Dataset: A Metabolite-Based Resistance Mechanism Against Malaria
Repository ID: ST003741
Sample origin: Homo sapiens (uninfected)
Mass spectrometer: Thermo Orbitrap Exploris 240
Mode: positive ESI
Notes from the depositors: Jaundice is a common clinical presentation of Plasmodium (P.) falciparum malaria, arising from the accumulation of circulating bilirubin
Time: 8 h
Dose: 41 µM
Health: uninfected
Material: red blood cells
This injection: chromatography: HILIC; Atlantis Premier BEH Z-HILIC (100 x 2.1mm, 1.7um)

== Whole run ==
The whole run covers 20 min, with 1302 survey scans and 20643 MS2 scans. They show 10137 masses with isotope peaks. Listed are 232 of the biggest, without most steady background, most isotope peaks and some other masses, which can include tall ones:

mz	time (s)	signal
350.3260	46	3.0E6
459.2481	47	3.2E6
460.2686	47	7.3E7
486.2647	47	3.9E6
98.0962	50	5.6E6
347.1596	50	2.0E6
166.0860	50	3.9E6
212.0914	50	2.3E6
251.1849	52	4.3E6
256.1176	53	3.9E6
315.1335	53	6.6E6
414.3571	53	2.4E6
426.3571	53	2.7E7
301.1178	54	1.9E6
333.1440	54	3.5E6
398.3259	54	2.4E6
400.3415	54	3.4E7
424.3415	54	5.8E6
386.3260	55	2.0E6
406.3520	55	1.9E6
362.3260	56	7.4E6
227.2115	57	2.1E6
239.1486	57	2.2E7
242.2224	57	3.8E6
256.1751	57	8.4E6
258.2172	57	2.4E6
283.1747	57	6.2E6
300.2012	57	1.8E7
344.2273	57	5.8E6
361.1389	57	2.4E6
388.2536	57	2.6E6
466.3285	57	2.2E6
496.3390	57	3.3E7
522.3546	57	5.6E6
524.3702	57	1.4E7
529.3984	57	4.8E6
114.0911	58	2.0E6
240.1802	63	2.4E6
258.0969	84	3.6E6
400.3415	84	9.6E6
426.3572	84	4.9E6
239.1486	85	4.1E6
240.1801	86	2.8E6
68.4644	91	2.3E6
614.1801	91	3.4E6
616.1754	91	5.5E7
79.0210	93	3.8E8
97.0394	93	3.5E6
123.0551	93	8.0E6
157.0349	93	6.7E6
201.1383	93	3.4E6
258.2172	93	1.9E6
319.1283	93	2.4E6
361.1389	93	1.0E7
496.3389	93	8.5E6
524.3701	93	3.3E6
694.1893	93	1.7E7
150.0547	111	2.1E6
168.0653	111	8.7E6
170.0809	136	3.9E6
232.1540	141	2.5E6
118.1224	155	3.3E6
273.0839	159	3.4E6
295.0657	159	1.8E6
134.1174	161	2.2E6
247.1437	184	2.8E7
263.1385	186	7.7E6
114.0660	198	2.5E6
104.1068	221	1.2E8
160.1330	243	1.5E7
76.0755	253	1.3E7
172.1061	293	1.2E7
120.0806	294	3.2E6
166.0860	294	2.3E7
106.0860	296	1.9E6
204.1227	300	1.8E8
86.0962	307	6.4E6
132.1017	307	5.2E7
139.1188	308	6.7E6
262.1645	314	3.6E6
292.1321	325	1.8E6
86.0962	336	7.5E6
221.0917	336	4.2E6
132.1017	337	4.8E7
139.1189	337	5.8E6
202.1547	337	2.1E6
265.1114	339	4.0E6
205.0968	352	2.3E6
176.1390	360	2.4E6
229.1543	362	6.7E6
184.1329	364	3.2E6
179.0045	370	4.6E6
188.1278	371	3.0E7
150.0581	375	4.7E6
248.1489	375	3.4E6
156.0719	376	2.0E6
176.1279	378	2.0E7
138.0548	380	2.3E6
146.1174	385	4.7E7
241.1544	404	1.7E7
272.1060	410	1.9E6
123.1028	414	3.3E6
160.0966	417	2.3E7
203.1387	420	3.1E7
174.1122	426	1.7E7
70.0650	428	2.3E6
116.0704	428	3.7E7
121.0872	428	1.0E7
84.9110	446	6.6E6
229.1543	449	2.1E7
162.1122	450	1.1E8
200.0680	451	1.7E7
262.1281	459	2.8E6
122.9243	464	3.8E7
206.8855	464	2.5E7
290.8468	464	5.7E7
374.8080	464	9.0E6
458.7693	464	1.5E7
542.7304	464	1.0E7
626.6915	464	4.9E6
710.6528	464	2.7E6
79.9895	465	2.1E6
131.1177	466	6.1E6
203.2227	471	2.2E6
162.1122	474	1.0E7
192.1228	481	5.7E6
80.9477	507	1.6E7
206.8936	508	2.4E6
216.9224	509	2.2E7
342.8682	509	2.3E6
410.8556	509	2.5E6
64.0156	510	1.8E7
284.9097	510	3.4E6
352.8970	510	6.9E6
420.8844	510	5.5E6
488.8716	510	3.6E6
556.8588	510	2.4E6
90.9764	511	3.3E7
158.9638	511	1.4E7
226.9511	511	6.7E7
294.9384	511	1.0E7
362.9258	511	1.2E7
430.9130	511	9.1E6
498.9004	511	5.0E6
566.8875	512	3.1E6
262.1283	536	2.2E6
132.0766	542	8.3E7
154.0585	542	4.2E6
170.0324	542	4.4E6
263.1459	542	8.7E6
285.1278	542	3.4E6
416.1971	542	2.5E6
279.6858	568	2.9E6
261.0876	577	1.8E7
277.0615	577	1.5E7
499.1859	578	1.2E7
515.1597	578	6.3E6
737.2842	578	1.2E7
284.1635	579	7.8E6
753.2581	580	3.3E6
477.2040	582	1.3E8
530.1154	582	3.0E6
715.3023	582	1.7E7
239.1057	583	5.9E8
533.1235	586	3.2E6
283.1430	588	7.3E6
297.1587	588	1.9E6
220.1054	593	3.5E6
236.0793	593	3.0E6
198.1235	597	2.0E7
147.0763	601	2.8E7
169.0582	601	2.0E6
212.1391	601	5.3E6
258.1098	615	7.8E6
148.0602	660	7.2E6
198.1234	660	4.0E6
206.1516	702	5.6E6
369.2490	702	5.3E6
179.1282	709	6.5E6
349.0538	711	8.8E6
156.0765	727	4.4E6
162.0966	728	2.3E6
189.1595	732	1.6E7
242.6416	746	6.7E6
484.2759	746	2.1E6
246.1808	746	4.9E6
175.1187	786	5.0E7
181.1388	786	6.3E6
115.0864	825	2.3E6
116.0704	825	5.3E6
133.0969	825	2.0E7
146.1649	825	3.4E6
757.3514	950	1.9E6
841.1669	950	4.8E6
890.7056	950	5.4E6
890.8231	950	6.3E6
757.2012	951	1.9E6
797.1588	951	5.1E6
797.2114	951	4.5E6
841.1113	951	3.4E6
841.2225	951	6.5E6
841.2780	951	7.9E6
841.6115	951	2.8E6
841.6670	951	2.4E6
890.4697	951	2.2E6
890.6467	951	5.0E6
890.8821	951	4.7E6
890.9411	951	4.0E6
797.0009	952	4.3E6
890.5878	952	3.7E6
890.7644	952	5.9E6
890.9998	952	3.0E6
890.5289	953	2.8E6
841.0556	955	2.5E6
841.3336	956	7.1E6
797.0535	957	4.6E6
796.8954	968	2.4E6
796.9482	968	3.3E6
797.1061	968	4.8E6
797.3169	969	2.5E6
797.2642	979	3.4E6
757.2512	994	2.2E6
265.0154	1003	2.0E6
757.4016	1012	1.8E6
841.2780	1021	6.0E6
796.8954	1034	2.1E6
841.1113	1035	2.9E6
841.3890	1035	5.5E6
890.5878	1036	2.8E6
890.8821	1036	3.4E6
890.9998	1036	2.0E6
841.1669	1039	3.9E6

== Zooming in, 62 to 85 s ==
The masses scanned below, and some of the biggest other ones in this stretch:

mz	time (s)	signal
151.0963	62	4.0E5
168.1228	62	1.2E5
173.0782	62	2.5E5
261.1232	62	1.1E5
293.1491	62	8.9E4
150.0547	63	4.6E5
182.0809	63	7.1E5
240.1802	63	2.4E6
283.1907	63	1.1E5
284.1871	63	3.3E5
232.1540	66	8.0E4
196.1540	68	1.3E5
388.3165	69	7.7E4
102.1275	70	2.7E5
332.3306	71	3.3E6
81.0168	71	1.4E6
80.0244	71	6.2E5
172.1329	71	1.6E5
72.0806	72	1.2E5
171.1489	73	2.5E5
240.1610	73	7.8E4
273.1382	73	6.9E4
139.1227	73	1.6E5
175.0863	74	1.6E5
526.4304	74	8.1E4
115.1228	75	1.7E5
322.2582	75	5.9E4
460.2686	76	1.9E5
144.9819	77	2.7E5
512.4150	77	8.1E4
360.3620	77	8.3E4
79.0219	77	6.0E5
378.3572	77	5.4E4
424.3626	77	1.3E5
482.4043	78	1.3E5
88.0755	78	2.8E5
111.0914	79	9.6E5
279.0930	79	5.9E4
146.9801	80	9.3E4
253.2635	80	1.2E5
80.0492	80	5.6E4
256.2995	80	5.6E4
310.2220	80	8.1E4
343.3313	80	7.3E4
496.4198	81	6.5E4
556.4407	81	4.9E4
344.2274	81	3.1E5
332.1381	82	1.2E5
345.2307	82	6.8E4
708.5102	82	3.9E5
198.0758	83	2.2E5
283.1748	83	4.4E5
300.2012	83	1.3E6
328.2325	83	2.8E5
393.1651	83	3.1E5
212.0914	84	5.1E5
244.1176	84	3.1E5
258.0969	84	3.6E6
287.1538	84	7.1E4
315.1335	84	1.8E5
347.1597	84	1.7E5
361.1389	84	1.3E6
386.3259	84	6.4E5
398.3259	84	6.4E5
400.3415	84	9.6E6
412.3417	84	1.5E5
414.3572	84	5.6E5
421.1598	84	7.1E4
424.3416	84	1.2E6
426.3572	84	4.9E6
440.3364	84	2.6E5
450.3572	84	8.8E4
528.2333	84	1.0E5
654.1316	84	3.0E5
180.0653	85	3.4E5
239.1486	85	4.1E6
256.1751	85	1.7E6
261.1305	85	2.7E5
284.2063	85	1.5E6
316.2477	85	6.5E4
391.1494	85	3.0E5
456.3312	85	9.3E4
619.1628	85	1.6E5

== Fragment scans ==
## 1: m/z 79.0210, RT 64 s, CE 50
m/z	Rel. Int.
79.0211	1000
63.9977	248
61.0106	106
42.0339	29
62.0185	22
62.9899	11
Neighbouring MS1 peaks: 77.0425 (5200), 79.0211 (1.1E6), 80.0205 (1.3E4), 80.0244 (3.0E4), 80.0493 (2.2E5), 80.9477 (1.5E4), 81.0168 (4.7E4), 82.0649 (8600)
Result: Likely Dimethyl sulfoxide, C[S+](C)[O-] (C2H6OS, [M+H]+). Estimated probability 0.78.
Peaks: 61.0106 C2H5S+ (H2O lost) | 62.9899 CH3OS+ (CH4 lost) | 79.0211 C2H7OS+ precursor
Possible structures for C2H6OS [M+H]+ (probability): Dimethyl sulfoxide, C[S+](C)[O-], p=0.78 | not listed, p=0.22

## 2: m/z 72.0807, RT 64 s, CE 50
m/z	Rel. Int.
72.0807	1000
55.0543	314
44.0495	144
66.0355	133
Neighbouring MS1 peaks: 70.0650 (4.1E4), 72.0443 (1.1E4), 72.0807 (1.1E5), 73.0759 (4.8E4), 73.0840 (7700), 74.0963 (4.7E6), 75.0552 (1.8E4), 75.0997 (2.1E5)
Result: Ion C4H10N+, likely [M+H]+ of C4H9N; structure open. Estimated probability 0.83.
Peaks: 44.0495 C2H6N+ (C2H4 lost) | 55.0543 C4H7+ (NH3 lost) | 72.0807 C4H10N+ precursor
Possible structures for C4H9N [M+H]+ (probability): Pyrrolidine, C1CCNC1, p=0.18 | not listed, p=0.82

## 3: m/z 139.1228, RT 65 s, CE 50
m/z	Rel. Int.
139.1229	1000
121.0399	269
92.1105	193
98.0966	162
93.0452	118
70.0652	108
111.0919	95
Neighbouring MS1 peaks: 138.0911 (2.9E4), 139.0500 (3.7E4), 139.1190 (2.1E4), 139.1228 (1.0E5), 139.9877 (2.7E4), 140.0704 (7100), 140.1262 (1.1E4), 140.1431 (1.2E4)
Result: Composition C8H15N2+; not identified further.

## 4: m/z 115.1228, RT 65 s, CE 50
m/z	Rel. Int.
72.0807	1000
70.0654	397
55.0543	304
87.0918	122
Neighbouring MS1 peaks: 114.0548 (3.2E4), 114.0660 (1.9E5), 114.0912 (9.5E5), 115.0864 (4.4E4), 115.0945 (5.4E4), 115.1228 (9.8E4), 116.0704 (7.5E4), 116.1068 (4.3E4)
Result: Ion C6H15N2+, likely [M+H]+ of C6H14N2; structure open. Estimated probability 0.74. The spectrum may be mixed.
Peaks: 55.0543 C4H7+ (C2H8N2 lost) | 70.0654 C4H8N+ (C2H7N lost) | 72.0807 C4H10N+ (C2H5N lost) | 87.0918 C4H11N2+ (C2H4 lost)
Possible structures for C6H14N2 [M+H]+ (probability): 2,4,5-trimethylimidazolidine, CC1NC(C)C(C)N1, p=0.05 | 2-methyl-1,3-diazepane, CC1NCCCCN1, p=0.04 | N'-ethenylbutane-1,4-diamine, C=CNCCCCN, p=0.04 | 2-(aziridin-1-yl)-2-methylpropan-1-amine, CC(C)(CN)N1CC1, p=0.03 | not listed, p=0.84

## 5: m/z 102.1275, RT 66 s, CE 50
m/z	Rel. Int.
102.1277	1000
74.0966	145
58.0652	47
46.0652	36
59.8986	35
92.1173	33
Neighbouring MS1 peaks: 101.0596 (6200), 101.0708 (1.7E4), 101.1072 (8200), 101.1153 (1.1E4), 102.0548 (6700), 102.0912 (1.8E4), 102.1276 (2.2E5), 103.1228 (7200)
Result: Ion C6H16N+, likely [M+H]+ of C6H15N; structure open. Estimated probability 0.83. Likely class: Organonitrogen compounds.
Peaks: 46.0652 C2H8N+ (C4H8 lost) | 58.0652 C3H8N+ (C3H8 lost) | 74.0966 C4H12N+ (C2H4 lost) | 102.1277 C6H16N+ precursor
Possible structures for C6H15N [M+H]+ (probability): Triethylamine, CCN(CC)CC, p=0.41 | hexylamine, CCCCCCN, p=0.16 | methanidyl(pentan-2-yl)azanium, [CH2-][NH2+]C(C)CCC, p=0.05 | not listed, p=0.38

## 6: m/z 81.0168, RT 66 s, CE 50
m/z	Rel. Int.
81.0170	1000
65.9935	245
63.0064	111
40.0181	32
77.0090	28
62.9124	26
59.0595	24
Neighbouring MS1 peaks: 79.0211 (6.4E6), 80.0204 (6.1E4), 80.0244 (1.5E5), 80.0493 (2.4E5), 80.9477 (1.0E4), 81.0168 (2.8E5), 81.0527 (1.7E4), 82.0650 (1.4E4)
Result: Precursor loses H2O to 63.0064. No formula scored well. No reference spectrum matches.

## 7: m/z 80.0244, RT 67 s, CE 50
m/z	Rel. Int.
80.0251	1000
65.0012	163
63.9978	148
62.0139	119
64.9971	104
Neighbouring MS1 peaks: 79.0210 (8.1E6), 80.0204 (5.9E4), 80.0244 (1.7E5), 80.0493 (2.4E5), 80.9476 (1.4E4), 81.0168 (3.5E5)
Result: Composition C2H7OS+; not identified further. What was isolated is the M+1 isotope of that ion. The spectrum may be mixed.

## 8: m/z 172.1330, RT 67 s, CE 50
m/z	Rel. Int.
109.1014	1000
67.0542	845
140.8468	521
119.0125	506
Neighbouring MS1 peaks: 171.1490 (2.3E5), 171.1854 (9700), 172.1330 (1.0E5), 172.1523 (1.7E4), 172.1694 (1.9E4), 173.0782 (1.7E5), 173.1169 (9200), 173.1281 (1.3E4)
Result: Composition C9H18NO2+; not identified further. Estimated probability 0.99.
Peaks: 67.0542 C5H7+ | 109.1014 C8H13+ (CH5NO2 lost)

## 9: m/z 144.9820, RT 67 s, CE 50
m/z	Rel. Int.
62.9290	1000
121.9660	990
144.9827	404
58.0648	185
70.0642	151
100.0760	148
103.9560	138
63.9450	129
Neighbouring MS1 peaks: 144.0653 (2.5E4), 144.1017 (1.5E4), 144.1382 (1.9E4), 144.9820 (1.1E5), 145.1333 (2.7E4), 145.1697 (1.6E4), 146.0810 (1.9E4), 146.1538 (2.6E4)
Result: Reads as inorganic or metal-containing ion. This scan alone may not settle the call. Estimated probability 0.78.

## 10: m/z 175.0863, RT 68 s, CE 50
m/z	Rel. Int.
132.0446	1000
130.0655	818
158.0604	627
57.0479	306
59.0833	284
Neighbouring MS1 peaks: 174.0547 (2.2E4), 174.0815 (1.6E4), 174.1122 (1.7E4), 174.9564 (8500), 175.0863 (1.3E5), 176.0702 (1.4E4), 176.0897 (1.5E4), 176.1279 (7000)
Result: Ion C10H11N2O+, likely [M+H]+ of C10H10N2O; structure open. Estimated probability 0.89.
Peaks: 130.0655 C9H8N+ (CH3NO lost) | 132.0446 C8H6NO+ (C2H5N lost) | 158.0604 C10H8NO+ (NH3 lost)
Possible structures for C10H10N2O [M+H]+ (probability): indole-3-acetamide, NC(=O)Cc1c[nH]c2ccccc12, p=0.34 | not listed, p=0.66

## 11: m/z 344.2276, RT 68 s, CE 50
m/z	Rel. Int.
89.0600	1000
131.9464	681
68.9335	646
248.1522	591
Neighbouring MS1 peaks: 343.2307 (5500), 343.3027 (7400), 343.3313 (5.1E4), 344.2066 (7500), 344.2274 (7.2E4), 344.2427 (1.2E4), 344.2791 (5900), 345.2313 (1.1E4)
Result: Tentatively heptaethylene glycol, OCCOCCOCCOCCOCCOCCOCCO (C14H30O8, [M+NH4]+). Much of the strong signal is not assigned to this ion.

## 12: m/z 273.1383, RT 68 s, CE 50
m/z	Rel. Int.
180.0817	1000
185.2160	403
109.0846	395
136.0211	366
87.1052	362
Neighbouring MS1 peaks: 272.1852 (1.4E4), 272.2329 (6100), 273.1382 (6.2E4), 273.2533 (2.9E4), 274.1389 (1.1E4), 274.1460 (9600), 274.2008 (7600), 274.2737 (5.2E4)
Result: Composition C19H17N2+; not identified further. This scan alone may not settle the call.

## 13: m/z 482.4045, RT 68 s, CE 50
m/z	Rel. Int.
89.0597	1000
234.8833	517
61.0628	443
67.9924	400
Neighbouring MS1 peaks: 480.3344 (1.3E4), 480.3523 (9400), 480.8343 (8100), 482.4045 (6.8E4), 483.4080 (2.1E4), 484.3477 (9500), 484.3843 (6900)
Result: Composition C25H56NO7+; not identified further. This scan alone may not settle the call. Much of the strong signal is not assigned to this ion.

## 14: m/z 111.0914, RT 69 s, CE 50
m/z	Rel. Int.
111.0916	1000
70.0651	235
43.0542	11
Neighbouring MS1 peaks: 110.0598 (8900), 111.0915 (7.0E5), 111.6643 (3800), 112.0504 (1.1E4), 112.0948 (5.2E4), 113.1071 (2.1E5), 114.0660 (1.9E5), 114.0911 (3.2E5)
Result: Composition C6H11N2+; not identified further. Estimated probability 0.99.
Peaks: 43.0542 C3H7+ (C3H4N2 lost) | 70.0651 C4H8N+ (C2H3N lost) | 111.0916 C6H11N2+ precursor

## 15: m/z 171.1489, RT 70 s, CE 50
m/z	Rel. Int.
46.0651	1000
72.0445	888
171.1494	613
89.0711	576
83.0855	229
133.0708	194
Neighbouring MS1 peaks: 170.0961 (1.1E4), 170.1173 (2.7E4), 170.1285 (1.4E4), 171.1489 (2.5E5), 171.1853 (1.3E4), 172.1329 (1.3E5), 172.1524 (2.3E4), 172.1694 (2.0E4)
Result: [M+H]+ of C9H18N2O: 3-Cyclohexyl-1,1-dimethylurea, CN(C)C(=O)NC1CCCCC1. Estimated probability 0.91.
Peaks: 46.0651 C2H8N+ | 72.0445 C3H6NO+ (C6H13N lost) | 83.0855 C6H11+ (*C1CCCCC1) | 89.0711 C3H9N2O+ (C6H10 lost) | 171.1494 C9H19N2O+ precursor
Possible structures for C9H18N2O [M+H]+ (probability): 3-Cyclohexyl-1,1-dimethylurea, CN(C)C(=O)NC1CCCCC1, p=0.91 | not listed, p=0.09

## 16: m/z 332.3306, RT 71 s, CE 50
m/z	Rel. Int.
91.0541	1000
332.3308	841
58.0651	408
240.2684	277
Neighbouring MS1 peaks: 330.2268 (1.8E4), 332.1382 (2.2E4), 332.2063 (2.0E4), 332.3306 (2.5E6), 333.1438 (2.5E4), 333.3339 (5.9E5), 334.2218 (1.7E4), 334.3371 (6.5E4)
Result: Benzyl-dimethyl-tetradecylammonium, CCCCCCCCCCCCCC[N+](C)(C)Cc1ccccc1 or a close isomer (C23H42N, [M]+). Estimated probability 0.97.
Peaks: 58.0651 C3H8N+ | 91.0541 C7H7+ | 240.2684 C16H34N+ (C7H8 lost) | 332.3308 C23H42N+ precursor

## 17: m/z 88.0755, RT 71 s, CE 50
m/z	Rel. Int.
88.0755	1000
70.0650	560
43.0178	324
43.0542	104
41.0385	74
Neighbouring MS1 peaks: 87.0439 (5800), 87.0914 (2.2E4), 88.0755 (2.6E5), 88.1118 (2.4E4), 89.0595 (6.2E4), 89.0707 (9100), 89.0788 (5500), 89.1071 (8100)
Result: Ion C4H10NO+, likely [M+H]+ of C4H9NO; structure open. Estimated probability 0.93.
Peaks: 41.0385 C3H5+ (CH5NO lost) | 43.0178 C2H3O+ (C2H7N lost) | 43.0542 C3H7+ (CH3NO lost) | 70.0650 C4H8N+ (H2O lost) | 88.0755 C4H10NO+ precursor

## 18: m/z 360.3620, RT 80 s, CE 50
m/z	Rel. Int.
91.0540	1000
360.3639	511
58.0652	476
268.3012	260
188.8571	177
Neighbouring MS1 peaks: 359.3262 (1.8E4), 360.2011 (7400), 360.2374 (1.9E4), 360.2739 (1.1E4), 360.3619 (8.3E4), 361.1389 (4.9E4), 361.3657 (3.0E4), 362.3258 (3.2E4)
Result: Tentatively Cetalkonium, CCCCCCCCCCCCCCCC[N+](C)(C)Cc1ccccc1 or a related isomer (C25H46N, [M]+). Estimated probability 0.56. Likely class: Benzene and substituted derivatives.
Peaks: 58.0652 C3H8N+ | 91.0540 C7H7+ | 360.3639 C25H46N+ precursor

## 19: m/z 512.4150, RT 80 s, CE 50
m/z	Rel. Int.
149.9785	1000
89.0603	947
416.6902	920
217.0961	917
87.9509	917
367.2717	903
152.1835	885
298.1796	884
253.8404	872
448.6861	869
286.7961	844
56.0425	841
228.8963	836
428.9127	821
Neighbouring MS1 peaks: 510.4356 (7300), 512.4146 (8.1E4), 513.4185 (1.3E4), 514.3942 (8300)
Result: Ion formula probably C26H58NO8+. This scan alone may not settle the call. Much of the strong signal is not assigned to this ion.

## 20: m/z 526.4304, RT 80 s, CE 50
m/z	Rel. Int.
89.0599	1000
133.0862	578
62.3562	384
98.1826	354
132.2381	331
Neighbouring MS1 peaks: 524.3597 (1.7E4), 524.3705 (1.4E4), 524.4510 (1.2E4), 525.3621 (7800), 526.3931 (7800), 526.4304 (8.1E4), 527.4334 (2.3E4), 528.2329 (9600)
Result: Ion formula probably C27H60NO8+. This scan alone may not settle the call. Estimated probability 0.70.

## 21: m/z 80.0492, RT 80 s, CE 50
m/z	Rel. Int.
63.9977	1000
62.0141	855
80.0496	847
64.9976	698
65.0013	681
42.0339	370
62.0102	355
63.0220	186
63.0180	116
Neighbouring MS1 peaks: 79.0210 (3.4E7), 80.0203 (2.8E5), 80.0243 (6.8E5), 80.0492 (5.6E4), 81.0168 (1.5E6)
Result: Ion formula probably C5H6N+. Possibly formed in the source. The spectrum may be mixed.

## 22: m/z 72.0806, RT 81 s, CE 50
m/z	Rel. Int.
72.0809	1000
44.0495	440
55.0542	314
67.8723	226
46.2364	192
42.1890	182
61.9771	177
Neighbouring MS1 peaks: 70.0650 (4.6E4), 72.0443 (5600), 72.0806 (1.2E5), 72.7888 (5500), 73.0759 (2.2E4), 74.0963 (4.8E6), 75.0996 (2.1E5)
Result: Ion C4H10N+, likely [M+H]+ of C4H9N; structure open.

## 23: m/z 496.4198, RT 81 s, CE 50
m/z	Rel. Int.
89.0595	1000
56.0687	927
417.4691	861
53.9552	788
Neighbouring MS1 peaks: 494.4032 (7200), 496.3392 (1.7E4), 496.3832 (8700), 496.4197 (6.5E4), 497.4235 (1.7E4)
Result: Ion formula probably C26H58NO7+. This scan alone may not settle the call. Much of the strong signal is not assigned to this ion.

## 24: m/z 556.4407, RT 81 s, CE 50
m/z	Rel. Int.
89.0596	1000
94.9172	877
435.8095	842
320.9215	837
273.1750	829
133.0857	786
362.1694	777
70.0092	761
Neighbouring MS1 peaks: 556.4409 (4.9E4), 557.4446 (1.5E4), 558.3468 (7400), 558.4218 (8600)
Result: Ion C28H62NO9+, likely [M+NH4]+ of C28H58O9; structure open. Much of the strong signal is not assigned to this ion.

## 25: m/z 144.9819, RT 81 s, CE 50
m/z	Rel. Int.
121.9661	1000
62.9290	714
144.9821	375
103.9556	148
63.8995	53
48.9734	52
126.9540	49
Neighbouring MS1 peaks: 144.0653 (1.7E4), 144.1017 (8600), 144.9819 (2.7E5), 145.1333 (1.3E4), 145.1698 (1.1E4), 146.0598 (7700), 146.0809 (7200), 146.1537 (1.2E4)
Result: Reads as inorganic or metal-containing ion. This scan alone may not settle the call. Estimated probability 0.78.

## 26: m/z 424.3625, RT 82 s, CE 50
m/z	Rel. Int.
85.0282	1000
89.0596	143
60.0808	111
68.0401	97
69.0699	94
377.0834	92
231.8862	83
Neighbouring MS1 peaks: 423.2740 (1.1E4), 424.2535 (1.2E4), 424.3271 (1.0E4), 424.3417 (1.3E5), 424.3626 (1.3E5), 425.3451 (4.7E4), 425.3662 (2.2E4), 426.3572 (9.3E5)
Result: [M+NH4]+ of C22H46O6; probably Laureth-5, CCCCCCCCCCCCOCCOCCOCCOCCOCCO or a near isomer. This scan alone may not settle the call. Estimated probability 0.77. The spectrum may be mixed.
Peaks: 69.0699 C5H9+ | 85.0282 C4H5O2+
Possible structures for C22H46O6 [M+NH4]+ (probability): Laureth-5, CCCCCCCCCCCCOCCOCCOCCOCCOCCO, p=0.30 | not listed, p=0.70

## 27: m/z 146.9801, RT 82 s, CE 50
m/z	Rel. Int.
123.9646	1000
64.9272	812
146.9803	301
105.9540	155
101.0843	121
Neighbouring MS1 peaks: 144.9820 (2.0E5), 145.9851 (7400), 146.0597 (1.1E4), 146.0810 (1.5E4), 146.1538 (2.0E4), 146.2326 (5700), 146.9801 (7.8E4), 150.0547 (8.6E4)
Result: Reads as inorganic or metal-containing ion. Estimated probability 0.80.

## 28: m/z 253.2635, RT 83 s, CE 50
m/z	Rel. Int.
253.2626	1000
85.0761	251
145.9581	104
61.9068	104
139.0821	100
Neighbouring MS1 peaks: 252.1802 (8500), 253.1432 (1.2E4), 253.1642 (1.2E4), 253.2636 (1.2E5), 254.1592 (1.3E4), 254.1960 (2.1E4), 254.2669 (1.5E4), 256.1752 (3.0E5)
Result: Ion formula probably C16H33N2+.

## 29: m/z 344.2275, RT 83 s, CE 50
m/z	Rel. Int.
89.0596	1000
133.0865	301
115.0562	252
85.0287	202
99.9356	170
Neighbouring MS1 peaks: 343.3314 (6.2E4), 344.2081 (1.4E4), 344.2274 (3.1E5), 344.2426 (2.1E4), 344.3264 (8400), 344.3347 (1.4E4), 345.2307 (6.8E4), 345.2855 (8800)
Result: [M+NH4]+ of C14H30O8: heptaethylene glycol, OCCOCCOCCOCCOCCOCCOCCO. Estimated probability 0.96. Likely class: Organooxygen compounds.
Peaks: 85.0287 C4H5O2+ | 89.0596 C4H9O2+ (*CCOCCO) | 133.0865 C6H13O3+ (*CCOCCOCCO)
Possible structures for C14H30O8 [M+NH4]+ (probability): heptaethylene glycol, OCCOCCOCCOCCOCCOCCOCCO, p=0.96 | not listed, p=0.04

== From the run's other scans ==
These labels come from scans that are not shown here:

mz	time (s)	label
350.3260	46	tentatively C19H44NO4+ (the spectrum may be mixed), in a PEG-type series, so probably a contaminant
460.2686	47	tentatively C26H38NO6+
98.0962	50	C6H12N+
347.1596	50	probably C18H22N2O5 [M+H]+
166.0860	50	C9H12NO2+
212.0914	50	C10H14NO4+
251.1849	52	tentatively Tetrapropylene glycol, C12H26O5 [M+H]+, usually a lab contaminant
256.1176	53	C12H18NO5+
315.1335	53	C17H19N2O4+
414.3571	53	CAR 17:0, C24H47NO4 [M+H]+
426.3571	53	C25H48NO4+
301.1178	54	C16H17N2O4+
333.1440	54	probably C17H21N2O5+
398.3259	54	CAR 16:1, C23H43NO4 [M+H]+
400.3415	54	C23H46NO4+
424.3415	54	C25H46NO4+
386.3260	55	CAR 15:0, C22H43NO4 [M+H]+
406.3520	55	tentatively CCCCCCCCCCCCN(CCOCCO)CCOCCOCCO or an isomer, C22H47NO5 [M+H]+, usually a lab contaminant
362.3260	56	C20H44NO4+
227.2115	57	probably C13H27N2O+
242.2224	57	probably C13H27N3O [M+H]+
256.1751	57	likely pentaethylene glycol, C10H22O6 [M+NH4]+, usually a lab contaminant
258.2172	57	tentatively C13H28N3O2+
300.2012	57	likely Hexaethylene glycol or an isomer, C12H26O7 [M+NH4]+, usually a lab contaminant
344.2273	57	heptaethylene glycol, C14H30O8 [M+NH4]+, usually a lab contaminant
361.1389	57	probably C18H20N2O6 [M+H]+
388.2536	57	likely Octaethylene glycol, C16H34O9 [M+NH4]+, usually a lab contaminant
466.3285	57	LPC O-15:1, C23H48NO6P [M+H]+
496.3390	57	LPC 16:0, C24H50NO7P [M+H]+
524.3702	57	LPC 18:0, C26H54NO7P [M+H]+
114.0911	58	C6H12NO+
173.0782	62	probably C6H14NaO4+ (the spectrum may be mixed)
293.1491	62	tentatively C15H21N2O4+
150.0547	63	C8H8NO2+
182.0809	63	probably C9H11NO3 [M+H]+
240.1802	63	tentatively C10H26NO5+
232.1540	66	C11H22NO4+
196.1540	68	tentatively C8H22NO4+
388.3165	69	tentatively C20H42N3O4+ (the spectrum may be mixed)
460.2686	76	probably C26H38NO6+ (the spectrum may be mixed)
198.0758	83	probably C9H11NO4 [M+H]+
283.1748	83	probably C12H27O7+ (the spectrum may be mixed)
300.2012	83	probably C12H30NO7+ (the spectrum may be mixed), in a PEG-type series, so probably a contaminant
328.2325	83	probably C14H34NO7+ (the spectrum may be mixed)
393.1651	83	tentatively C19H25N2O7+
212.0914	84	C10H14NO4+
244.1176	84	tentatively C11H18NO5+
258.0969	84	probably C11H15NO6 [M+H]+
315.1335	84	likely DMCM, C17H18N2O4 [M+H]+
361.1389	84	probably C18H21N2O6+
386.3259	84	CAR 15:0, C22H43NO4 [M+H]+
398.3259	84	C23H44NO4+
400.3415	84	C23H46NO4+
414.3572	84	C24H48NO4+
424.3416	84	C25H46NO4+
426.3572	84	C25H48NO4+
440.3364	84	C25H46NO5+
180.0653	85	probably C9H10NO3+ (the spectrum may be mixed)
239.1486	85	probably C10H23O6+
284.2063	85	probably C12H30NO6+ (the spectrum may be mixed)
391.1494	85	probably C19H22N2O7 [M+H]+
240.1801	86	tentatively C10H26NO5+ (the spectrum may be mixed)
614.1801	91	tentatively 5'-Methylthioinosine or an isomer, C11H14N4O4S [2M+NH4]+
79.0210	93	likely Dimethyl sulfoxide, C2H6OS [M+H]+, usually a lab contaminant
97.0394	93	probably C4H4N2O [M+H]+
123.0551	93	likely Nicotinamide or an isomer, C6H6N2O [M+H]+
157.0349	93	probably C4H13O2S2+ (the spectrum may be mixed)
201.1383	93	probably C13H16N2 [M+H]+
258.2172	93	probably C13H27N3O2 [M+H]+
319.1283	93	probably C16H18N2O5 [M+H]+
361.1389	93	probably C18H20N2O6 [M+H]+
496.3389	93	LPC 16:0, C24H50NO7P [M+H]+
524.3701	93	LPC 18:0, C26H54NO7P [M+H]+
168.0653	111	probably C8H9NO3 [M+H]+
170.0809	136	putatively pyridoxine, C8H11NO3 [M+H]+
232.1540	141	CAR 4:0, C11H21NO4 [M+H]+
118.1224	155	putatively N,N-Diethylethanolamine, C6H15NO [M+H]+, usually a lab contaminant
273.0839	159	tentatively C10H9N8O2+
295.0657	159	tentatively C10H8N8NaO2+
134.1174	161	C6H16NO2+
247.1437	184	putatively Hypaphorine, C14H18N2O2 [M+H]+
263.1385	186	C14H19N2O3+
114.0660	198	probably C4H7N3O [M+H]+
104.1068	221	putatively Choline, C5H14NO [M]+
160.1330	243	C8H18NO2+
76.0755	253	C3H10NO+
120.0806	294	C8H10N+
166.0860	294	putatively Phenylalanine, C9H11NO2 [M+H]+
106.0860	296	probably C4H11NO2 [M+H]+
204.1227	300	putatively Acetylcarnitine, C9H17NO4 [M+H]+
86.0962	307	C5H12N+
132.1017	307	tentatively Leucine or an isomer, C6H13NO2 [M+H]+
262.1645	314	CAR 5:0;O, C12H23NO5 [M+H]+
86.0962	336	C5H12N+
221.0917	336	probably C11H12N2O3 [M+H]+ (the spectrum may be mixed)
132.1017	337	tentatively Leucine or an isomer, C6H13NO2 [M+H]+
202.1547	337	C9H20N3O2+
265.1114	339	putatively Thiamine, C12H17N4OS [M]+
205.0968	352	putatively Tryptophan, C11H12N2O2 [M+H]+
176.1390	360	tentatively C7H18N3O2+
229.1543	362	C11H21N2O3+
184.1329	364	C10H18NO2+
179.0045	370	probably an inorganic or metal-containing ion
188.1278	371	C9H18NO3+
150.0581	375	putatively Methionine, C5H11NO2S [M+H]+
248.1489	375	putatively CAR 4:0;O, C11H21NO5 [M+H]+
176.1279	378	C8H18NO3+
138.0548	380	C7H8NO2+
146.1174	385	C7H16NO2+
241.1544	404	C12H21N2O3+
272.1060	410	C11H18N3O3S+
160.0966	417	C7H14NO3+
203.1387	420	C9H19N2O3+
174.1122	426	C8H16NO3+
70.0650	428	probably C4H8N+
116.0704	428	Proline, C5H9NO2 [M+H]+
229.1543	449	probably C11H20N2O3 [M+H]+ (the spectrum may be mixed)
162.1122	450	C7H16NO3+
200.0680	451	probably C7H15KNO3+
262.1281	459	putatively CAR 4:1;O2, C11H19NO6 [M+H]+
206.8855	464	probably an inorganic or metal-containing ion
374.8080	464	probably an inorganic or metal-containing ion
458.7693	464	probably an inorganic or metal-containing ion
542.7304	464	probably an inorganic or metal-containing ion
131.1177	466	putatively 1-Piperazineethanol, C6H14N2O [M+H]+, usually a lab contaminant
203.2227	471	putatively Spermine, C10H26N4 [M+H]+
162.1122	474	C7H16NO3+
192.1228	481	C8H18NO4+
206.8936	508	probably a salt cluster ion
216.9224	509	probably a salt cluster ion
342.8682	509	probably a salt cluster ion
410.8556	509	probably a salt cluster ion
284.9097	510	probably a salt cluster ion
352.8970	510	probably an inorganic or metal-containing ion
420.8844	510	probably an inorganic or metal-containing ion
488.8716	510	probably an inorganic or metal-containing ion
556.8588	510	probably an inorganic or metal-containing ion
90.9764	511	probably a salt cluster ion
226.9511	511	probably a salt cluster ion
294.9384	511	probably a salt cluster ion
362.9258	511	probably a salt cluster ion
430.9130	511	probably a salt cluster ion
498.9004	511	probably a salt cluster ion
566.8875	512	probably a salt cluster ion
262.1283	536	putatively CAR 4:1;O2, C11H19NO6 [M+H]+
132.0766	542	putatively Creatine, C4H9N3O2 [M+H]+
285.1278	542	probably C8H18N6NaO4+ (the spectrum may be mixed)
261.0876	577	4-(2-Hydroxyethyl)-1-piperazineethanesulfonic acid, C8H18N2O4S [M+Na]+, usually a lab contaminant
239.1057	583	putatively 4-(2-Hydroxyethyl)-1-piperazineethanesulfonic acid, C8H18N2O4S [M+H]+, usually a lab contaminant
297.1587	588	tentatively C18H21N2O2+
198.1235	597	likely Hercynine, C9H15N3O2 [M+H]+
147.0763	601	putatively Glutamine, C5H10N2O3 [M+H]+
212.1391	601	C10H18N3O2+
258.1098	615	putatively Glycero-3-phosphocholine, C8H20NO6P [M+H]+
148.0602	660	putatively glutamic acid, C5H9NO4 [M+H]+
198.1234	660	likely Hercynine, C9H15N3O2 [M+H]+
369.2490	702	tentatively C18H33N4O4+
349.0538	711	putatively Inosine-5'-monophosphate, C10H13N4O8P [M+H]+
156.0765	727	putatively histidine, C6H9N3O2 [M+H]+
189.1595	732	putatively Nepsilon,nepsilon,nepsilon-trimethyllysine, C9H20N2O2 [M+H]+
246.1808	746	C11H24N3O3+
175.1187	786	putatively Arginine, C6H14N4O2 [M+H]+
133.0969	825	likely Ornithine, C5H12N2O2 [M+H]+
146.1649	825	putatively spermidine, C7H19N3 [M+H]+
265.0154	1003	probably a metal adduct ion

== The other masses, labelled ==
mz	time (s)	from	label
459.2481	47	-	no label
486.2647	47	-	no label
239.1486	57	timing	probably [M+H]+ of the molecule that gives 256.1751 (likely pentaethylene glycol), usually a lab contaminant
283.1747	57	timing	probably [M+H]+ of the molecule that gives 300.2012 (likely Hexaethylene glycol or an isomer), usually a lab contaminant
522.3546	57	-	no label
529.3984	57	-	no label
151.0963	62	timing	probably [M+H]+ of the molecule that gives 173.0782 (C6H14O4)
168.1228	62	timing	probably [M+NH4]+ of the molecule that gives 173.0782 (C6H14O4)
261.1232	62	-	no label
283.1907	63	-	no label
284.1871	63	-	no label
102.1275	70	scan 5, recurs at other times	probably C6H15N [M+H]+ (perhaps background, or a peak's tail)
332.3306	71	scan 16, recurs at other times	Benzyl-dimethyl-tetradecylammonium or an isomer, C23H42N [M]+, usually a lab contaminant (perhaps background, or a peak's tail)
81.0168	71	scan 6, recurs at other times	no label (perhaps background, or a peak's tail)
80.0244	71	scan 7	perhaps an isotope peak of C2H7OS+
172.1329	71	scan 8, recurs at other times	C9H18NO2+ (perhaps background, or a peak's tail)
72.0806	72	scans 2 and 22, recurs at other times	probably C4H9N [M+H]+ (perhaps background, or a peak's tail)
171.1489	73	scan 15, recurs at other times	3-Cyclohexyl-1,1-dimethylurea, C9H18N2O [M+H]+ (perhaps background, or a peak's tail)
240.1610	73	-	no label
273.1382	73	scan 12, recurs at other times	probably C19H17N2+ (perhaps background, or a peak's tail)
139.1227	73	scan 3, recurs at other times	probably C8H15N2+ (perhaps background, or a peak's tail)
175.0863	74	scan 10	probably C10H10N2O [M+H]+
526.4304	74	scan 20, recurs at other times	tentatively C27H60NO8+ (perhaps background, or a peak's tail)
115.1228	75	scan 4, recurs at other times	probably C6H14N2 [M+H]+ (the spectrum may be mixed) (perhaps background, or a peak's tail)
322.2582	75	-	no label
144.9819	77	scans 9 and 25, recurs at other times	probably an inorganic or metal-containing ion (perhaps background, or a peak's tail)
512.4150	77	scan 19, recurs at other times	tentatively C26H58NO8+ (the spectrum may be mixed) (perhaps background, or a peak's tail)
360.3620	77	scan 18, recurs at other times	tentatively Cetalkonium or an isomer, C25H46N [M]+, usually a lab contaminant (perhaps background, or a peak's tail)
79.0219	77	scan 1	likely Dimethyl sulfoxide, C2H6OS [M+H]+, usually a lab contaminant
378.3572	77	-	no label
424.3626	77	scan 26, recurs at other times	likely Laureth-5 or an isomer, C22H46O6 [M+NH4]+ (the spectrum may be mixed), usually a lab contaminant (perhaps background, or a peak's tail)
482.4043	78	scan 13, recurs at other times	probably C25H56NO7+ (the spectrum may be mixed) (perhaps background, or a peak's tail)
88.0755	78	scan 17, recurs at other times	probably C4H9NO [M+H]+ (perhaps background, or a peak's tail)
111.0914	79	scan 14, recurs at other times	C6H11N2+ (perhaps background, or a peak's tail)
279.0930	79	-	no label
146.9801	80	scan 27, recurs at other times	probably an inorganic or metal-containing ion (perhaps background, or a peak's tail)
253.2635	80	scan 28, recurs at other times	tentatively C16H33N2+ (perhaps background, or a peak's tail)
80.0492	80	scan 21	tentatively C5H6N+ (the spectrum may be mixed)
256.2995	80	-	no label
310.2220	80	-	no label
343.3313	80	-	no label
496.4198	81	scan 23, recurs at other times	tentatively C26H58NO7+ (the spectrum may be mixed) (perhaps background, or a peak's tail)
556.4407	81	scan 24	probably C28H58O9 [M+NH4]+ (the spectrum may be mixed)
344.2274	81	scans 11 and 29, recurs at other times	heptaethylene glycol, C14H30O8 [M+NH4]+, usually a lab contaminant (perhaps background, or a peak's tail)
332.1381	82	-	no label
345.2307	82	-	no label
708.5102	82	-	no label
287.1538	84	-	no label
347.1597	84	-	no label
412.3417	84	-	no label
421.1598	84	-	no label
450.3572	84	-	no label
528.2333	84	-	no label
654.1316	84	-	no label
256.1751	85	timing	probably [M+NH4]+ of the molecule that gives 239.1486 (C10H22O6)
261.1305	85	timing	probably [M+Na]+ of the molecule that gives 239.1486 (C10H22O6)
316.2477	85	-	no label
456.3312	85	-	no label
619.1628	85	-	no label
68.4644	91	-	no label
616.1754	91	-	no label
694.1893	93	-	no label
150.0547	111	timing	probably [M+H-H2O]+ of the molecule that gives 168.0653 (C8H9NO3)
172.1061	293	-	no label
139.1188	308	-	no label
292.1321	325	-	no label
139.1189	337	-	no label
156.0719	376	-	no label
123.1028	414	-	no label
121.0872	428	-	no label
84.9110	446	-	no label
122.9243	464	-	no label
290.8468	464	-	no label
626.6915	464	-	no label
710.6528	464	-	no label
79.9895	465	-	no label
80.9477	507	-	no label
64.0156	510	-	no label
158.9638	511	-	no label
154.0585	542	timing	probably [M+Na]+ of the molecule that gives 132.0766 (putatively Creatine)
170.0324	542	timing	probably [M+K]+ of the molecule that gives 132.0766 (putatively Creatine)
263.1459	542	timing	probably [2M+H]+ of the molecule that gives 132.0766 (putatively Creatine)
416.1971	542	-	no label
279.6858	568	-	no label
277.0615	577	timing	probably [M+K]+ of the molecule that gives 261.0876 (C8H18N2O4S), usually a lab contaminant
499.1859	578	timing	probably [2M+Na]+ of the molecule that gives 261.0876 (C8H18N2O4S), usually a lab contaminant
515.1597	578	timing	probably [2M+K]+ of the molecule that gives 261.0876 (C8H18N2O4S), usually a lab contaminant
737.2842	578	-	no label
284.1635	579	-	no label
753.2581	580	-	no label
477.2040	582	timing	probably [2M+H]+ of the molecule that gives 239.1057 (C8H18N2O4S), usually a lab contaminant
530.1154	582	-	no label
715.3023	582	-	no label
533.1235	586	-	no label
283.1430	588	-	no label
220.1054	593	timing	probably [M+Na]+ of the molecule that gives 198.1235 (likely Hercynine)
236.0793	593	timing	probably [M+K]+ of the molecule that gives 198.1235 (likely Hercynine)
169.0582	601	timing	probably [M+Na]+ of the molecule that gives 147.0763 (putatively Glutamine)
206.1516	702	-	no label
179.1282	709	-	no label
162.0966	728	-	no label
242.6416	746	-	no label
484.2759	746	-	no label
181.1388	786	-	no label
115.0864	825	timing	probably [M+H-H2O]+ of the molecule that gives 133.0969 (likely Ornithine)
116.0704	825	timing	probably [M+H-NH3]+ of the molecule that gives 133.0969 (likely Ornithine)
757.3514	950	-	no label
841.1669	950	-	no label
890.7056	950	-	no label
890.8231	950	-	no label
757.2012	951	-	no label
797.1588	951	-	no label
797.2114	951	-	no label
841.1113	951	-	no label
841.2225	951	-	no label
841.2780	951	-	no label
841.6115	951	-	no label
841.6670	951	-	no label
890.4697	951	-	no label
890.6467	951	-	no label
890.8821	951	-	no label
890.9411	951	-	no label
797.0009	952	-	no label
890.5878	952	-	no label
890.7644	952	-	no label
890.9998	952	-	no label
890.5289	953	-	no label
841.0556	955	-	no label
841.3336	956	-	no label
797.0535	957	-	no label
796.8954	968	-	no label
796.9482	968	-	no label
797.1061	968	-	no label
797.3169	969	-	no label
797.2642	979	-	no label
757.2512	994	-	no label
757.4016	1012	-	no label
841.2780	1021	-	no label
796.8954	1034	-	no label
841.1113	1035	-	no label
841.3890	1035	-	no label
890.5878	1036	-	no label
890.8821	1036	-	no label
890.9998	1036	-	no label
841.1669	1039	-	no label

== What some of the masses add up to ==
- At 57 s, 2 masses probably come from one molecule, likely Hexaethylene glycol or an isomer (C12H26O7), usually a lab contaminant: 300.2012 [M+NH4]+ and 283.1747 [M+H]+.
- At 57 s, 2 masses probably come from one molecule, likely pentaethylene glycol (C10H22O6), usually a lab contaminant: 256.1751 [M+NH4]+ and 239.1486 [M+H]+.
- At 62 s, 3 masses probably come from one molecule, C6H14O4: 173.0782 [M+Na]+, 151.0963 [M+H]+ and 168.1228 [M+NH4]+.
- At 85 s, 3 masses probably come from one molecule, C10H22O6: 239.1486 [M+H]+, 261.1305 [M+Na]+ and 256.1751 [M+NH4]+.
- At 111 s, 2 masses probably come from one molecule, C8H9NO3: 168.0653 [M+H]+ and 150.0547 [M+H-H2O]+.
- At 542 s, 4 masses probably come from one molecule, putatively Creatine (C4H9N3O2): 132.0766 [M+H]+, 154.0585 [M+Na]+, 170.0324 [M+K]+ and 263.1459 [2M+H]+.
- At 577 s, 4 masses probably come from one molecule, 4-(2-Hydroxyethyl)-1-piperazineethanesulfonic acid (C8H18N2O4S), usually a lab contaminant: 261.0876 [M+Na]+, 277.0615 [M+K]+, 499.1859 [2M+Na]+ and 515.1597 [2M+K]+.
- At 583 s, 2 masses probably come from one molecule, putatively 4-(2-Hydroxyethyl)-1-piperazineethanesulfonic acid (C8H18N2O4S), usually a lab contaminant: 239.1057 [M+H]+ and 477.2040 [2M+H]+.
- At 597 s, 3 masses probably come from one molecule, likely Hercynine (C9H15N3O2): 198.1235 [M+H]+, 220.1054 [M+Na]+ and 236.0793 [M+K]+.
- At 601 s, 2 masses probably come from one molecule, putatively Glutamine (C5H10N2O3): 147.0763 [M+H]+ and 169.0582 [M+Na]+.
- At 825 s, 3 masses probably come from one molecule, likely Ornithine (C5H12N2O2): 133.0969 [M+H]+, 115.0864 [M+H-H2O]+ and 116.0704 [M+H-NH3]+.